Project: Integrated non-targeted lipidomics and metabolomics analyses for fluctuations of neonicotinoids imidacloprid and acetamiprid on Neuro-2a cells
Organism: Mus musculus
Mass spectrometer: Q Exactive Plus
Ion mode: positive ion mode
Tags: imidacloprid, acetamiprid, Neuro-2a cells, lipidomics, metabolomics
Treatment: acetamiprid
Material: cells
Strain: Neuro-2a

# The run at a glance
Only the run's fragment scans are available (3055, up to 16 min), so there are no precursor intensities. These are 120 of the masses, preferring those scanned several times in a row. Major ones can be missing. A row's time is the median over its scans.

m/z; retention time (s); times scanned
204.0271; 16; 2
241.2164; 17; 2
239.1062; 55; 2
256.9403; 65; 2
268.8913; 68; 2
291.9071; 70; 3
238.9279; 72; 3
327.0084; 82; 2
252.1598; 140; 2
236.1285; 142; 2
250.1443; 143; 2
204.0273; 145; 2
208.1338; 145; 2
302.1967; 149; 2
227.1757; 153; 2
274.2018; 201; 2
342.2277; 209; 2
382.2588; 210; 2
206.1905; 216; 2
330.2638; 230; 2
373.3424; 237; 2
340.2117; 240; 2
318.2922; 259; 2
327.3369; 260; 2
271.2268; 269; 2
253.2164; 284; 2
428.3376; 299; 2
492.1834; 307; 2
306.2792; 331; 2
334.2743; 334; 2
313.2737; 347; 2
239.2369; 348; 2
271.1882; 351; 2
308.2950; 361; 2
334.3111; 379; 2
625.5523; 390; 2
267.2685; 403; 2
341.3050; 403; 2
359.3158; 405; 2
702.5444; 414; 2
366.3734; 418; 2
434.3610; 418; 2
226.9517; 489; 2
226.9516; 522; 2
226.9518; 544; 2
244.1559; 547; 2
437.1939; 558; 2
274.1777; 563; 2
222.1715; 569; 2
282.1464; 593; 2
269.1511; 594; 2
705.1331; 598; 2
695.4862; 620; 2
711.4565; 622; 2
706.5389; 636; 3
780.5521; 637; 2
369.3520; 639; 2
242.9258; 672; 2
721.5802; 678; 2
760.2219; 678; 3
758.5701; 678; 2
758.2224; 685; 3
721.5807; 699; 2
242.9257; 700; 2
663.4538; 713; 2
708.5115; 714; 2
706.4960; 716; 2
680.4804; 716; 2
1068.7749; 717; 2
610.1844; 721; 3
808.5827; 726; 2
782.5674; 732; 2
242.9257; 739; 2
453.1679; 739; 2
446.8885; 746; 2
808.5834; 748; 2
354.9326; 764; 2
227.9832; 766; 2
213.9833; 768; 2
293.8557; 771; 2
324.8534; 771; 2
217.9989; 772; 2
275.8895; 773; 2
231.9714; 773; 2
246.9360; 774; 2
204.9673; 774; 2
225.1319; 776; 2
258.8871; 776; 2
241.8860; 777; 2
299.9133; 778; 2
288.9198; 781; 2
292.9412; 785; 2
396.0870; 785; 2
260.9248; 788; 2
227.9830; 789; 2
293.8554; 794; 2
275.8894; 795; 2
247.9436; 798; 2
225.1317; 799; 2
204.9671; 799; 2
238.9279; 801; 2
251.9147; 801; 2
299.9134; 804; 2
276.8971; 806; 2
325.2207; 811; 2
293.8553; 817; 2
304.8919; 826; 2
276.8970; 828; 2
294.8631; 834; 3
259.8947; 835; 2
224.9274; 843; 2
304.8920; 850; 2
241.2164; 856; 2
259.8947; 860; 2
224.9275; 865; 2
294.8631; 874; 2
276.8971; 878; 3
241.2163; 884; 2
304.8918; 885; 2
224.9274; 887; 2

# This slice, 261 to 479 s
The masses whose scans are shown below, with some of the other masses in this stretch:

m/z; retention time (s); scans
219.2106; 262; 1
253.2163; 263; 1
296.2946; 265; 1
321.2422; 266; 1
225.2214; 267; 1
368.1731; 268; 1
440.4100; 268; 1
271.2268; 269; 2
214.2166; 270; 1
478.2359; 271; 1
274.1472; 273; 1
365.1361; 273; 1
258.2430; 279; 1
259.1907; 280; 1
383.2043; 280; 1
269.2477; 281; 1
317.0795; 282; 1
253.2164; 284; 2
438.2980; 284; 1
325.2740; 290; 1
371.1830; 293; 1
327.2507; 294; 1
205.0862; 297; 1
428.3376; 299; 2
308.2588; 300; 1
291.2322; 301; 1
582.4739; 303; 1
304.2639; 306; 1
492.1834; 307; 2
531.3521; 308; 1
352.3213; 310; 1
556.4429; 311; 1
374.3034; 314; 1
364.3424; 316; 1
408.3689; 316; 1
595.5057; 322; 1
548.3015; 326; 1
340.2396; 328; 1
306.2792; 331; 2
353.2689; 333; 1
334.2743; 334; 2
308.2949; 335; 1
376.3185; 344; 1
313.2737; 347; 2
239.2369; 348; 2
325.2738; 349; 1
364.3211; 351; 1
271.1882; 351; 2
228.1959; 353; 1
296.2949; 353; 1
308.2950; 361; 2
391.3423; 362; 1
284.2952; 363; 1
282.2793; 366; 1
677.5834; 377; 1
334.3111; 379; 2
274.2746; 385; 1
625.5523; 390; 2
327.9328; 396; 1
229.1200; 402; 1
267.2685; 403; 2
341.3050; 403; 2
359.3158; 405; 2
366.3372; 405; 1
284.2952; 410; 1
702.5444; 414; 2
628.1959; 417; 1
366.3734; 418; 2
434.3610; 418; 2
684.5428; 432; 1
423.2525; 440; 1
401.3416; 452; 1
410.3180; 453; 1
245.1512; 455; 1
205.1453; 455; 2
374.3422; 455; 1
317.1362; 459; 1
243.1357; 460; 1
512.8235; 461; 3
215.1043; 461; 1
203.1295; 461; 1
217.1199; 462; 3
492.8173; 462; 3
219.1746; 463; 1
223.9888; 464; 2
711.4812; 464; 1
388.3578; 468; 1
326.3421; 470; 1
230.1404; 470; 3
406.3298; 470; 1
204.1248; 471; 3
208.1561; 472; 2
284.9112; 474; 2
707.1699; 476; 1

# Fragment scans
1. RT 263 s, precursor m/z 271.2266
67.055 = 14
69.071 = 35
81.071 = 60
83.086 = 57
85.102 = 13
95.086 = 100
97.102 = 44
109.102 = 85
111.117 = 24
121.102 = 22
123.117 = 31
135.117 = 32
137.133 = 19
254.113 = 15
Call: Ion formula C16H31O3+; adduct and structure open. Estimated probability 1.00. Class: Fatty Acyls.
Annotated peaks: 67.055 = C5H7+; 69.071 = C5H9+; 81.071 = C6H9+; 83.086 = C6H11+; 85.102 = C6H13+; 95.086 = C7H11+; 97.102 = C7H13+; 109.102 = C8H13+; 111.117 = C8H15+; 121.102 = C9H13+; 123.117 = C9H15+; 135.117 = C10H15+; 137.133 = C10H17+

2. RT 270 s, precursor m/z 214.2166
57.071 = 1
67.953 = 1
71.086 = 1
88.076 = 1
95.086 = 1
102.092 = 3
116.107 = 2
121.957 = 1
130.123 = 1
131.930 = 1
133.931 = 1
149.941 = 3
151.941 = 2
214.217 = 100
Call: C13H28NO+; most likely C13H27NO as [M+H]+. No structure assigned. Estimated probability 0.97. Class: Fatty Acyls.
Annotated peaks: 57.071 = C4H9+; 71.086 = C5H11+; 88.076 = C4H10NO+; 95.086 = C7H11+; 102.092 = C5H12NO+; 116.107 = C6H14NO+ (loss of C7H14); 130.123 = C7H16NO+ (loss of C6H12); 214.217 = precursor
Ranked candidates for C13H27NO [M+H]+: 29% Tridecanamide, CCCCCCCCCCCCC(N)=O; 8% N-methyldodecanamide, CCCCCCCCCCCC(=O)NC; 63% other

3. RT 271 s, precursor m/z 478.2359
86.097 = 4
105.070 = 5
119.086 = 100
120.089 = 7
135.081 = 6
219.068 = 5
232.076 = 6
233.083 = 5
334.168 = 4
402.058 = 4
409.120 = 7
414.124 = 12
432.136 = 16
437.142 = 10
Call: Low-mass fragments fit 135.081 C9H11O+, 119.086 C9H11+, 105.070 C8H9+.

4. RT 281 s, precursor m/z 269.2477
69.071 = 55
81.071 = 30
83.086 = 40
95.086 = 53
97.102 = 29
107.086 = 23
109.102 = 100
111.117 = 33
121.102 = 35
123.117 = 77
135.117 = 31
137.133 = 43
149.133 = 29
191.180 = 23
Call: C17H33O2+; most likely C17H32O2 as [M+H]+. No structure assigned. Estimated probability 0.85.
Annotated peaks: 69.071 = C5H9+; 81.071 = C6H9+; 83.086 = C6H11+; 95.086 = C7H11+; 97.102 = C7H13+; 107.086 = C8H11+; 109.102 = C8H13+; 111.117 = C8H15+; 121.102 = C9H13+; 123.117 = C9H15+; 135.117 = C10H15+; 137.133 = C10H17+; 191.180 = C14H23+
Ranked candidates for C17H32O2 [M+H]+: 16% CC(O)CC1C(C)(O)CCC2C(C)(C)CCCC21C; 84% other

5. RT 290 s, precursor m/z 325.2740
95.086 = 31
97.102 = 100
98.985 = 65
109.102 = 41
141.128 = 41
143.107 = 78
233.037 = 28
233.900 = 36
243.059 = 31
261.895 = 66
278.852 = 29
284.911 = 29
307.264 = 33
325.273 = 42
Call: C20H37O3+; most likely C20H36O3 as [M+H]+. No structure assigned. Estimated probability 0.73.
Annotated peaks: 95.086 = C7H11+; 97.102 = C7H13+; 109.102 = C8H13+; 141.128 = C9H17O+; 143.107 = C8H15O2+; 307.264 = C20H35O2+ (loss of H2O); 325.273 = precursor

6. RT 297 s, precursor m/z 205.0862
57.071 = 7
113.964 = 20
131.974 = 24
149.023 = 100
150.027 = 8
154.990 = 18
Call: [M+H-H2O]+ of C12H14O4; probably Monobutyl phthalate, CCCCOC(=O)c1ccccc1C(=O)O or a near isomer. Estimated probability 0.83. Class: Benzene and substituted derivatives.
Annotated peaks: 57.071 = C4H9+; 149.023 = C8H5O3+ (loss of C4H8)
Ranked candidates for C12H14O4 [M+H-H2O]+: 48% Monobutyl phthalate, CCCCOC(=O)c1ccccc1C(=O)O; 52% other

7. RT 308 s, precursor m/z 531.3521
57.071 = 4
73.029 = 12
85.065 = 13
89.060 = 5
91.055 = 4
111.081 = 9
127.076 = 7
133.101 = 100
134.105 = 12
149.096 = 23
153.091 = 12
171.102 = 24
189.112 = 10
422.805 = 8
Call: C31H48NO6+; most likely C31H44O6 as [M+NH4]+. No structure assigned. Estimated probability 0.80. Class: Benzene and substituted derivatives. What was isolated is the M+1 isotope of that ion.

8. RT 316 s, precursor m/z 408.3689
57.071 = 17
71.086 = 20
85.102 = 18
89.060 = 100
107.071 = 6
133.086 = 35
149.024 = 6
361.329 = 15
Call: Tentatively 2-[2-[2-(2-tetradecoxyethoxy)ethoxy]ethoxy]ethanol, CCCCCCCCCCCCCCOCCOCCOCCOCCO or a related isomer (C22H46O5, [M+NH4]+). Estimated probability 0.55.
Annotated peaks: 57.071 = C4H9+; 71.086 = C5H11+; 85.102 = C6H13+; 107.071 = C4H11O3+

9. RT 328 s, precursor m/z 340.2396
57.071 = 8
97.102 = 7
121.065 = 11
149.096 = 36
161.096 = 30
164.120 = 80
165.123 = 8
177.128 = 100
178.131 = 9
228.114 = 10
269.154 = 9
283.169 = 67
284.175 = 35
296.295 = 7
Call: Low-mass fragments fit 121.065 C8H9O+, 97.102 C7H13+, 57.071 C4H9+. Tentative formulas, best first: C21H30N3O+, score 0.10.

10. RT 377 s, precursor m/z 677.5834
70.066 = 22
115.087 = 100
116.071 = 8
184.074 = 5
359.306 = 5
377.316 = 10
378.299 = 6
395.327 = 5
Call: C41H77N2O5+; most likely C41H76N2O5 as [M+H]+. No structure assigned. Estimated probability 0.90. Class: Carboxylic acids and derivatives.
Annotated peaks: 70.066 = C4H8N+; 115.087 = C5H11N2O+; 116.071 = C5H10NO2+; 359.306 = C23H39N2O+; 377.316 = C23H41N2O2+; 395.327 = C23H43N2O3+
Ranked candidates for C41H76N2O5 [M+H]+: 6% CCCCCCCCC=CCCCCCCCC(=O)OC(C=CCCCCCCCC)CCCCCCC(=O)NC(CCCN)C(=O)O; 5% CCCCCCCCC=CCCCCCCCC(=O)OC(CCCCCC=CCCCCCCCC)CC(=O)NC(CCCN)C(=O)O (in silico); 89% other

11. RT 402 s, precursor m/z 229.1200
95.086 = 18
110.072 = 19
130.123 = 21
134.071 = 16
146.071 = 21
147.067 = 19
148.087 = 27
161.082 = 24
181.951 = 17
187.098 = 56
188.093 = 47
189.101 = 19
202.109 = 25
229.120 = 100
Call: Tentative composition C11H13N6+. The call may need more than this one scan. Estimated probability 0.74.
Annotated peaks: 95.086 = C7H11+; 110.072 = C5H8N3+; 134.071 = C7H8N3+ (loss of C4H5N3); 146.071 = C8H8N3+ (loss of C3H5N3); 147.067 = C7H7N4+ (loss of C4H6N2); 148.087 = C8H10N3+ (loss of C3H3N3); 161.082 = C8H9N4+ (loss of C3H4N2); 187.098 = C10H11N4+ (loss of CH2N2); 188.093 = C9H10N5+ (loss of C2H3N); 202.109 = C10H12N5+ (loss of HCN); 229.120 = precursor

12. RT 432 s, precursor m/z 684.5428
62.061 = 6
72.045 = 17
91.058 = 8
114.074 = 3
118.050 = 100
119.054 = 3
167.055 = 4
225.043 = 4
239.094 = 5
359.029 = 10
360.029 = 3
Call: Low-mass fragments fit 118.050 C4H8NO3+, 72.045 C3H6NO+, 62.061 C2H8NO+.

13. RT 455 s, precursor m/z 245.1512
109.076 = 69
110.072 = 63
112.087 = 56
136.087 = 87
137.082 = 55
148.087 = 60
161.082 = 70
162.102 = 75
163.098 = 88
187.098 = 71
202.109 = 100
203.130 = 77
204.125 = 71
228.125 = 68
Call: Losses from the precursor: NH3 to 228.125. Tentative formulas, best first: C12H17N6+, score 0.75. Under C12H17N6+: peaks explained: 228.125 C12H14N5+, 204.125 C10H14N5+, 203.130 C11H15N4+, 202.109 C10H12N5+, 187.098 C10H11N4+, 163.098 C8H11N4+, 162.102 C9H12N3+, 161.082 C8H9N4+, 148.087 C8H10N3+, 137.082 C6H9N4+, 136.087 C7H10N3+, 112.087 C5H10N3+, 110.072 C5H8N3+, 109.076 C6H9N2+.

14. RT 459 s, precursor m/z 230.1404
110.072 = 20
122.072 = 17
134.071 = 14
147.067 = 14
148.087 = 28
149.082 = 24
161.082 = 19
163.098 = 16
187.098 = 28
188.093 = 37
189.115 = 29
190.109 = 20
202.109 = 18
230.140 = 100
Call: Tentative composition C12H16N5+. The call may need more than this one scan. Estimated probability 0.82.
Annotated peaks: 110.072 = C5H8N3+; 122.072 = C6H8N3+; 134.071 = C7H8N3+ (loss of C5H8N2); 147.067 = C7H7N4+ (loss of C5H9N); 148.087 = C8H10N3+ (loss of C4H6N2); 149.082 = C7H9N4+ (loss of C5H7N); 161.082 = C8H9N4+ (loss of C4H7N); 163.098 = C8H11N4+ (loss of C4H5N); 187.098 = C10H11N4+ (loss of C2H5N); 188.093 = C9H10N5+ (loss of C3H6); 189.115 = C10H13N4+ (loss of C2H3N); 190.109 = C9H12N5+ (loss of C3H4); 202.109 = C10H12N5+ (loss of C2H4); 230.140 = precursor

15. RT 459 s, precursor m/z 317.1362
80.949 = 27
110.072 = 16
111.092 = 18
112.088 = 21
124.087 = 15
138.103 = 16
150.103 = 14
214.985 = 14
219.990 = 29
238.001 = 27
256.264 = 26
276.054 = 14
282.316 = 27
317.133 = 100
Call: Low-mass fragments fit 150.103 C8H12N3+, 138.103 C7H12N3+, 124.087 C6H10N3+, 112.088 C5H10N3+, 111.092 C6H11N2+, 110.072 C5H8N3+. Possible markers: 110.072 (histidine immonium).

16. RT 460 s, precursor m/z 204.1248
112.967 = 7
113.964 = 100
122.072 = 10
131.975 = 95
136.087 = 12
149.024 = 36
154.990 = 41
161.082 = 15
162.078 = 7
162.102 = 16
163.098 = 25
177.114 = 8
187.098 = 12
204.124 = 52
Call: Tentative composition C10H14N5+. The call may need more than this one scan. Some main peaks are unassigned, so the spectrum may be mixed.

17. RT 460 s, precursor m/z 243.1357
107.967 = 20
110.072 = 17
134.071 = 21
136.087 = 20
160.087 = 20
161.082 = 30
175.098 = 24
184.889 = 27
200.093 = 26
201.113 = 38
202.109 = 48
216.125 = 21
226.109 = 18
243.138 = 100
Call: Losses from the precursor: NH3 to 226.109, HCN to 216.125. Low-mass fragments fit 136.087 C7H10N3+, 134.071 C7H8N3+, 110.072 C5H8N3+. Possible markers: 110.072 (histidine immonium).

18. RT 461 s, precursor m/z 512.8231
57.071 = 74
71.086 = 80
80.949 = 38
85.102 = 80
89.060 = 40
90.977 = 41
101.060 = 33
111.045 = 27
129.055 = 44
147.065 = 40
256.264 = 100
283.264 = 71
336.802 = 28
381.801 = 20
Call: Low-mass fragments fit 129.055 C6H9O3+, 111.045 C6H7O2+, 101.060 C5H9O2+, 89.060 C4H9O2+, 85.102 C6H13+, 71.086 C5H11+. Possible markers: 89.060 (polyethylene glycol unit).

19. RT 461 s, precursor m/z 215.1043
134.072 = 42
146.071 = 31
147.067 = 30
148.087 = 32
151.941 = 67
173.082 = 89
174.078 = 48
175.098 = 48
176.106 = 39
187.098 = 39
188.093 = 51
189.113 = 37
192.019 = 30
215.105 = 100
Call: Tentative composition C10H11N6+. The call may need more than this one scan. Estimated probability 0.83.
Annotated peaks: 134.072 = C7H8N3+ (loss of C3H3N3); 146.071 = C8H8N3+ (loss of C2H3N3); 147.067 = C7H7N4+ (loss of C3H4N2); 148.087 = C8H10N3+ (loss of C2HN3); 173.082 = C9H9N4+ (loss of CH2N2); 174.078 = C8H8N5+ (loss of C2H3N); 175.098 = C9H11N4+ (loss of CN2); 188.093 = C9H10N5+ (loss of HCN); 215.105 = precursor

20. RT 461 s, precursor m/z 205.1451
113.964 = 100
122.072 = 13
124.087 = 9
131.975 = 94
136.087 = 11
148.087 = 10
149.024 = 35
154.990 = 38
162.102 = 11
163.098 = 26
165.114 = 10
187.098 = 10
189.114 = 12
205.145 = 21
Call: Losses from the precursor: C3H6 to 163.098. Low-mass fragments fit 165.114 C8H13N4+, 162.102 C9H12N3+, 148.087 C8H10N3+, 136.087 C7H10N3+, 124.087 C6H10N3+, 122.072 C6H8N3+.

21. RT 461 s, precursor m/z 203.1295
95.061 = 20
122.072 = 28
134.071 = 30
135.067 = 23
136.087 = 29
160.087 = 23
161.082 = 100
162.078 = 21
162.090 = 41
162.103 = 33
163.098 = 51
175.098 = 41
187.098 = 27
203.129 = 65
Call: Tentative composition C11H15N4+. The call may need more than this one scan. Estimated probability 0.75.
Annotated peaks: 95.061 = C5H7N2+; 122.072 = C6H8N3+ (loss of C5H7N); 134.071 = C7H8N3+ (loss of C4H7N); 135.067 = C6H7N4+ (loss of C5H8); 136.087 = C7H10N3+ (loss of C4H5N); 160.087 = C9H10N3+ (loss of C2H5N); 161.082 = C8H9N4+ (loss of C3H6); 162.090 = C8H10N4+•; 162.103 = C9H12N3+ (loss of C2H3N); 163.098 = C8H11N4+ (loss of C3H4); 175.098 = C9H11N4+ (loss of C2H4); 187.098 = C10H11N4+ (loss of CH4); 203.129 = precursor

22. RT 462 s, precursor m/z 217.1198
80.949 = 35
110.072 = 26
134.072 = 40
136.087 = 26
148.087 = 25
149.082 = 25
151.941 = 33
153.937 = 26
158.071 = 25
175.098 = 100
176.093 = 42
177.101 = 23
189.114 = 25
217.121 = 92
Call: Tentative composition C10H13N6+. Estimated probability 0.53.
Annotated peaks: 110.072 = C5H8N3+; 134.072 = C7H8N3+ (loss of C3H5N3); 136.087 = C7H10N3+ (loss of C3H3N3); 148.087 = C8H10N3+ (loss of C2H3N3); 149.082 = C7H9N4+ (loss of C3H4N2); 158.071 = C9H8N3+ (loss of CH5N3); 175.098 = C9H11N4+ (loss of CH2N2); 176.093 = C8H10N5+ (loss of C2H3N); 177.101 = C8H11N5+•; 217.121 = precursor

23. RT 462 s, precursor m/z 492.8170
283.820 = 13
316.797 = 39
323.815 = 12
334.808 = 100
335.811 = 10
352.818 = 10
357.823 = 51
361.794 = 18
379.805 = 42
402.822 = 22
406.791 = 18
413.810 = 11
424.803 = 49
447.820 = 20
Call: Likely inorganic or metal-containing ion. Estimated probability 0.80.

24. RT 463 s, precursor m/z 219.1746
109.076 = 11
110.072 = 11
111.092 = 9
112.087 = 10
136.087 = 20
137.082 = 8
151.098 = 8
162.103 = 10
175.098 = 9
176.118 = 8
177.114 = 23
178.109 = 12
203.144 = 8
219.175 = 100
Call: Low-mass fragments fit 162.103 C9H12N3+.

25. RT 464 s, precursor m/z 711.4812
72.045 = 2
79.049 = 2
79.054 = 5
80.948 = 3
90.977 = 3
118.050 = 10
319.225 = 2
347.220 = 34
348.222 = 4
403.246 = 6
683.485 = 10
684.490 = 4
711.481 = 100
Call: Tentative composition C41H68NaO8+. Estimated probability 0.66.
Annotated peaks: 79.054 = C6H7+; 319.225 = C18H32NaO3+; 347.220 = C19H32NaO4+; 403.246 = C22H36NaO5+; 683.485 = C40H68NaO7+ (loss of CO); 711.481 = precursor

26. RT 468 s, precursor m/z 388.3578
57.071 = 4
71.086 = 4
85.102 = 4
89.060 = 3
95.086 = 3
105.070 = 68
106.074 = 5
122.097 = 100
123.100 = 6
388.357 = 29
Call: Tentatively N-(2-phenylethyl)octadecanamide, CCCCCCCCCCCCCCCCCC(=O)NCCc1ccccc1 or a related isomer (C26H45NO, [M+H]+). This structure is predicted, not taken from a compound database. Estimated probability 0.68. Class: Fatty Acyls.
Annotated peaks: 105.070 = C8H9+; 122.097 = C8H12N+; 388.357 = precursor

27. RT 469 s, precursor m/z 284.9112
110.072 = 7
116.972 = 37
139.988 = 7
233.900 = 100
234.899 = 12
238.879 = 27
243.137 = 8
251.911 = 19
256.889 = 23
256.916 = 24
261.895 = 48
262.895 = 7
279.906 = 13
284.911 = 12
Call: Likely inorganic or metal-containing ion. Estimated probability 0.80.

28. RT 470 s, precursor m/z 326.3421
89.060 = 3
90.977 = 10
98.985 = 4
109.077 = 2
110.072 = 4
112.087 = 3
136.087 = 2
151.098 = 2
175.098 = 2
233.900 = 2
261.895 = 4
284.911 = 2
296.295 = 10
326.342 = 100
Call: Low-mass fragments fit 112.087 C5H10N3+, 110.072 C5H8N3+, 109.077 C6H9N2+, 89.060 C4H9O2+. Possible markers: 110.072 (histidine immonium), 89.060 (polyethylene glycol unit).

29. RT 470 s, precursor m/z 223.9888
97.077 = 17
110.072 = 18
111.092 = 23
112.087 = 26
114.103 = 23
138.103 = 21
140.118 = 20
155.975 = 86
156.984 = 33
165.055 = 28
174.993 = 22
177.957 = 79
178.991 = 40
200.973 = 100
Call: Likely inorganic or metal-containing ion. This scan alone may not settle the call. Estimated probability 0.78.

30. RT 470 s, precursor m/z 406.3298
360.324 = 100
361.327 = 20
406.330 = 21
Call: C23H45NNaO3+; most likely C23H45NO3 as [M+Na]+. No structure assigned. Estimated probability 0.71.
Annotated peaks: 360.324 = C22H43NNaO+ (loss of CH2O2); 406.330 = precursor
Ranked candidates for C23H45NO3 [M+Na]+: 26% Serinolamide A, CCCCCCCCCCCCCC=CCCC(=O)N(C)C(CO)COC; 4% 11-(dodecanoylamino)undecanoic acid, CCCCCCCCCCCC(=O)NCCCCCCCCCCC(=O)O; 70% other

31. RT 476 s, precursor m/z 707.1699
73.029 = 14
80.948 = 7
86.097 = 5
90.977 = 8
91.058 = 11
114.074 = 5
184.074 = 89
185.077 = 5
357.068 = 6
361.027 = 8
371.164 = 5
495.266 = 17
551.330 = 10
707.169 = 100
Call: Low-mass fragments fit 86.097 C5H12N+, 73.029 C3H5O2+.

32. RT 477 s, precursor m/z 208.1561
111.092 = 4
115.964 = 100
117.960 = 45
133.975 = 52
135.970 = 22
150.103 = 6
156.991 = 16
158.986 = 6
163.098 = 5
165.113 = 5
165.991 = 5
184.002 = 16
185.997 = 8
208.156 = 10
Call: Tentative composition C10H18N5+. The call may need more than this one scan. Some main peaks are unassigned, so the spectrum may be mixed.

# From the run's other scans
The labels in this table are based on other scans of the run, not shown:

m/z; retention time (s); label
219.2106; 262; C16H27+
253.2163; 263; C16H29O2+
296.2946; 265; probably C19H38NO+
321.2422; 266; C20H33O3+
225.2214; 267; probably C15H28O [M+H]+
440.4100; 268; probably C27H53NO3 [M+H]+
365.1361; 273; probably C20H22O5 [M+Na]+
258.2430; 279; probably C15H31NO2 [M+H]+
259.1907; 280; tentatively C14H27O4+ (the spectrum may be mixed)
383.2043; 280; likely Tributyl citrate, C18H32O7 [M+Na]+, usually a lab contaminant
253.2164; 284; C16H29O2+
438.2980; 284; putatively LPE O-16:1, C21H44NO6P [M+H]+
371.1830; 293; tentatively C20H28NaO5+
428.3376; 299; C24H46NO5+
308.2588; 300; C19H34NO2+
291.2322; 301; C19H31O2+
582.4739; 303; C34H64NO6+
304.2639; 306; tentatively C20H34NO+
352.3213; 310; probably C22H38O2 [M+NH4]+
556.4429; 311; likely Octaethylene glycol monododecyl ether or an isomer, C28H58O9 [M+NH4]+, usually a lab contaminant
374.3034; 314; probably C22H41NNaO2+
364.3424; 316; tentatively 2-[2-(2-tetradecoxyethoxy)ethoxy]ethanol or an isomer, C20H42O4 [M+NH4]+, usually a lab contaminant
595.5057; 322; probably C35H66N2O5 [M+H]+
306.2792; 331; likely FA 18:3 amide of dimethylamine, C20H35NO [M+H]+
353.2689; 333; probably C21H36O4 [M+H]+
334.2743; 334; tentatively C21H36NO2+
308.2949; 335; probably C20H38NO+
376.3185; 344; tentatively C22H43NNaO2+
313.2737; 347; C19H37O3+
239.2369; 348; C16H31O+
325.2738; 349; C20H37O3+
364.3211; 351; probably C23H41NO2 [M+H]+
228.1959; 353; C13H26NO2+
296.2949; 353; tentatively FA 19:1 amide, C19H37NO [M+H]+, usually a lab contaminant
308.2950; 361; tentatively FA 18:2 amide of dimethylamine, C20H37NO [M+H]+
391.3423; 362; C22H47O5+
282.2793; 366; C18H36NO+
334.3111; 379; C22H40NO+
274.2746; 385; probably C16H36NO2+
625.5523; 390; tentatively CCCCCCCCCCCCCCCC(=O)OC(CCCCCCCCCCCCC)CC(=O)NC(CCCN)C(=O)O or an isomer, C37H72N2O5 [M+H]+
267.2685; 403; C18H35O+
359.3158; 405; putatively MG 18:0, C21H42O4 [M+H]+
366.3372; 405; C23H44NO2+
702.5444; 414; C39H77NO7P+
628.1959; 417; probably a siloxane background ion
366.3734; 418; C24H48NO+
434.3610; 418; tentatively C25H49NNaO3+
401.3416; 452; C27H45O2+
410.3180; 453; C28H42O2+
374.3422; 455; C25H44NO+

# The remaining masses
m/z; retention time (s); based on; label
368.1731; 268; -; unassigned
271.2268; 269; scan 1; C16H31O3+
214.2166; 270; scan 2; probably C13H27NO [M+H]+
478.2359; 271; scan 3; unassigned
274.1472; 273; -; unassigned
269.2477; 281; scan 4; probably C17H32O2 [M+H]+
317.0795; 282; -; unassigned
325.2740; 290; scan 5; probably C20H36O3 [M+H]+
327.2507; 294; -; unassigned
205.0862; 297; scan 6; likely Monobutyl phthalate or an isomer, C12H14O4 [M+H-H2O]+, usually a lab contaminant
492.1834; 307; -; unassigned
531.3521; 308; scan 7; perhaps an isotope peak of C31H48NO6+
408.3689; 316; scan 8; tentatively 2-[2-[2-(2-tetradecoxyethoxy)ethoxy]ethoxy]ethanol or an isomer, C22H46O5 [M+NH4]+, usually a lab contaminant
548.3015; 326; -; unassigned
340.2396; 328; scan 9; unassigned
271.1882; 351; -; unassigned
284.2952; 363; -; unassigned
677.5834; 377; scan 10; probably C41H76N2O5 [M+H]+
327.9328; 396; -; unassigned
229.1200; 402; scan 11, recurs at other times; tentatively C11H13N6+ (perhaps background, or a peak's tail)
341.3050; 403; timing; probably [M+H-H2O]+ of the molecule that gives 359.3158 (putatively MG 18:0)
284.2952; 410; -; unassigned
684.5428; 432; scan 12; unassigned
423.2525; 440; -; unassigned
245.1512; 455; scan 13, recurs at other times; unassigned (perhaps background, or a peak's tail)
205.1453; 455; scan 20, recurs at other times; unassigned (perhaps background, or a peak's tail)
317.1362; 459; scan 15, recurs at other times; unassigned (perhaps background, or a peak's tail)
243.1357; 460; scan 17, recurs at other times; unassigned (perhaps background, or a peak's tail)
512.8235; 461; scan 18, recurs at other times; unassigned (perhaps background, or a peak's tail)
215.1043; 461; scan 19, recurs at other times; tentatively C10H11N6+ (perhaps background, or a peak's tail)
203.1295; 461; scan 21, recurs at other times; tentatively C11H15N4+ (perhaps background, or a peak's tail)
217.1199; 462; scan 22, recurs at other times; tentatively C10H13N6+ (perhaps background, or a peak's tail)
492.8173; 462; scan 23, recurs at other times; probably an inorganic or metal-containing ion (perhaps background, or a peak's tail)
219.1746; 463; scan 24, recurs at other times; unassigned (perhaps background, or a peak's tail)
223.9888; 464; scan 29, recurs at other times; probably an inorganic or metal-containing ion (perhaps background, or a peak's tail)
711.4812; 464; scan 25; tentatively C41H68NaO8+
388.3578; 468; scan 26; tentatively N-(2-phenylethyl)octadecanamide or an isomer, C26H45NO [M+H]+
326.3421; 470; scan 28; unassigned
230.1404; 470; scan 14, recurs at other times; tentatively C12H16N5+ (perhaps background, or a peak's tail)
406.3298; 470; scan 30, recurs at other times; probably C23H45NO3 [M+Na]+ (perhaps background, or a peak's tail)
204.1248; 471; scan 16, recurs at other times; tentatively C10H14N5+ (the spectrum may be mixed) (perhaps background, or a peak's tail)
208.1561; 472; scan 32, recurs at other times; tentatively C10H18N5+ (the spectrum may be mixed) (perhaps background, or a peak's tail)
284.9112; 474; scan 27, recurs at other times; probably an inorganic or metal-containing ion (perhaps background, or a peak's tail)
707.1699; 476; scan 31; unassigned

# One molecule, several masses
- At 405 s, 2 masses probably come from one molecule, putatively MG 18:0 (C21H42O4): 359.3158 [M+H]+ and 341.3050 [M+H-H2O]+.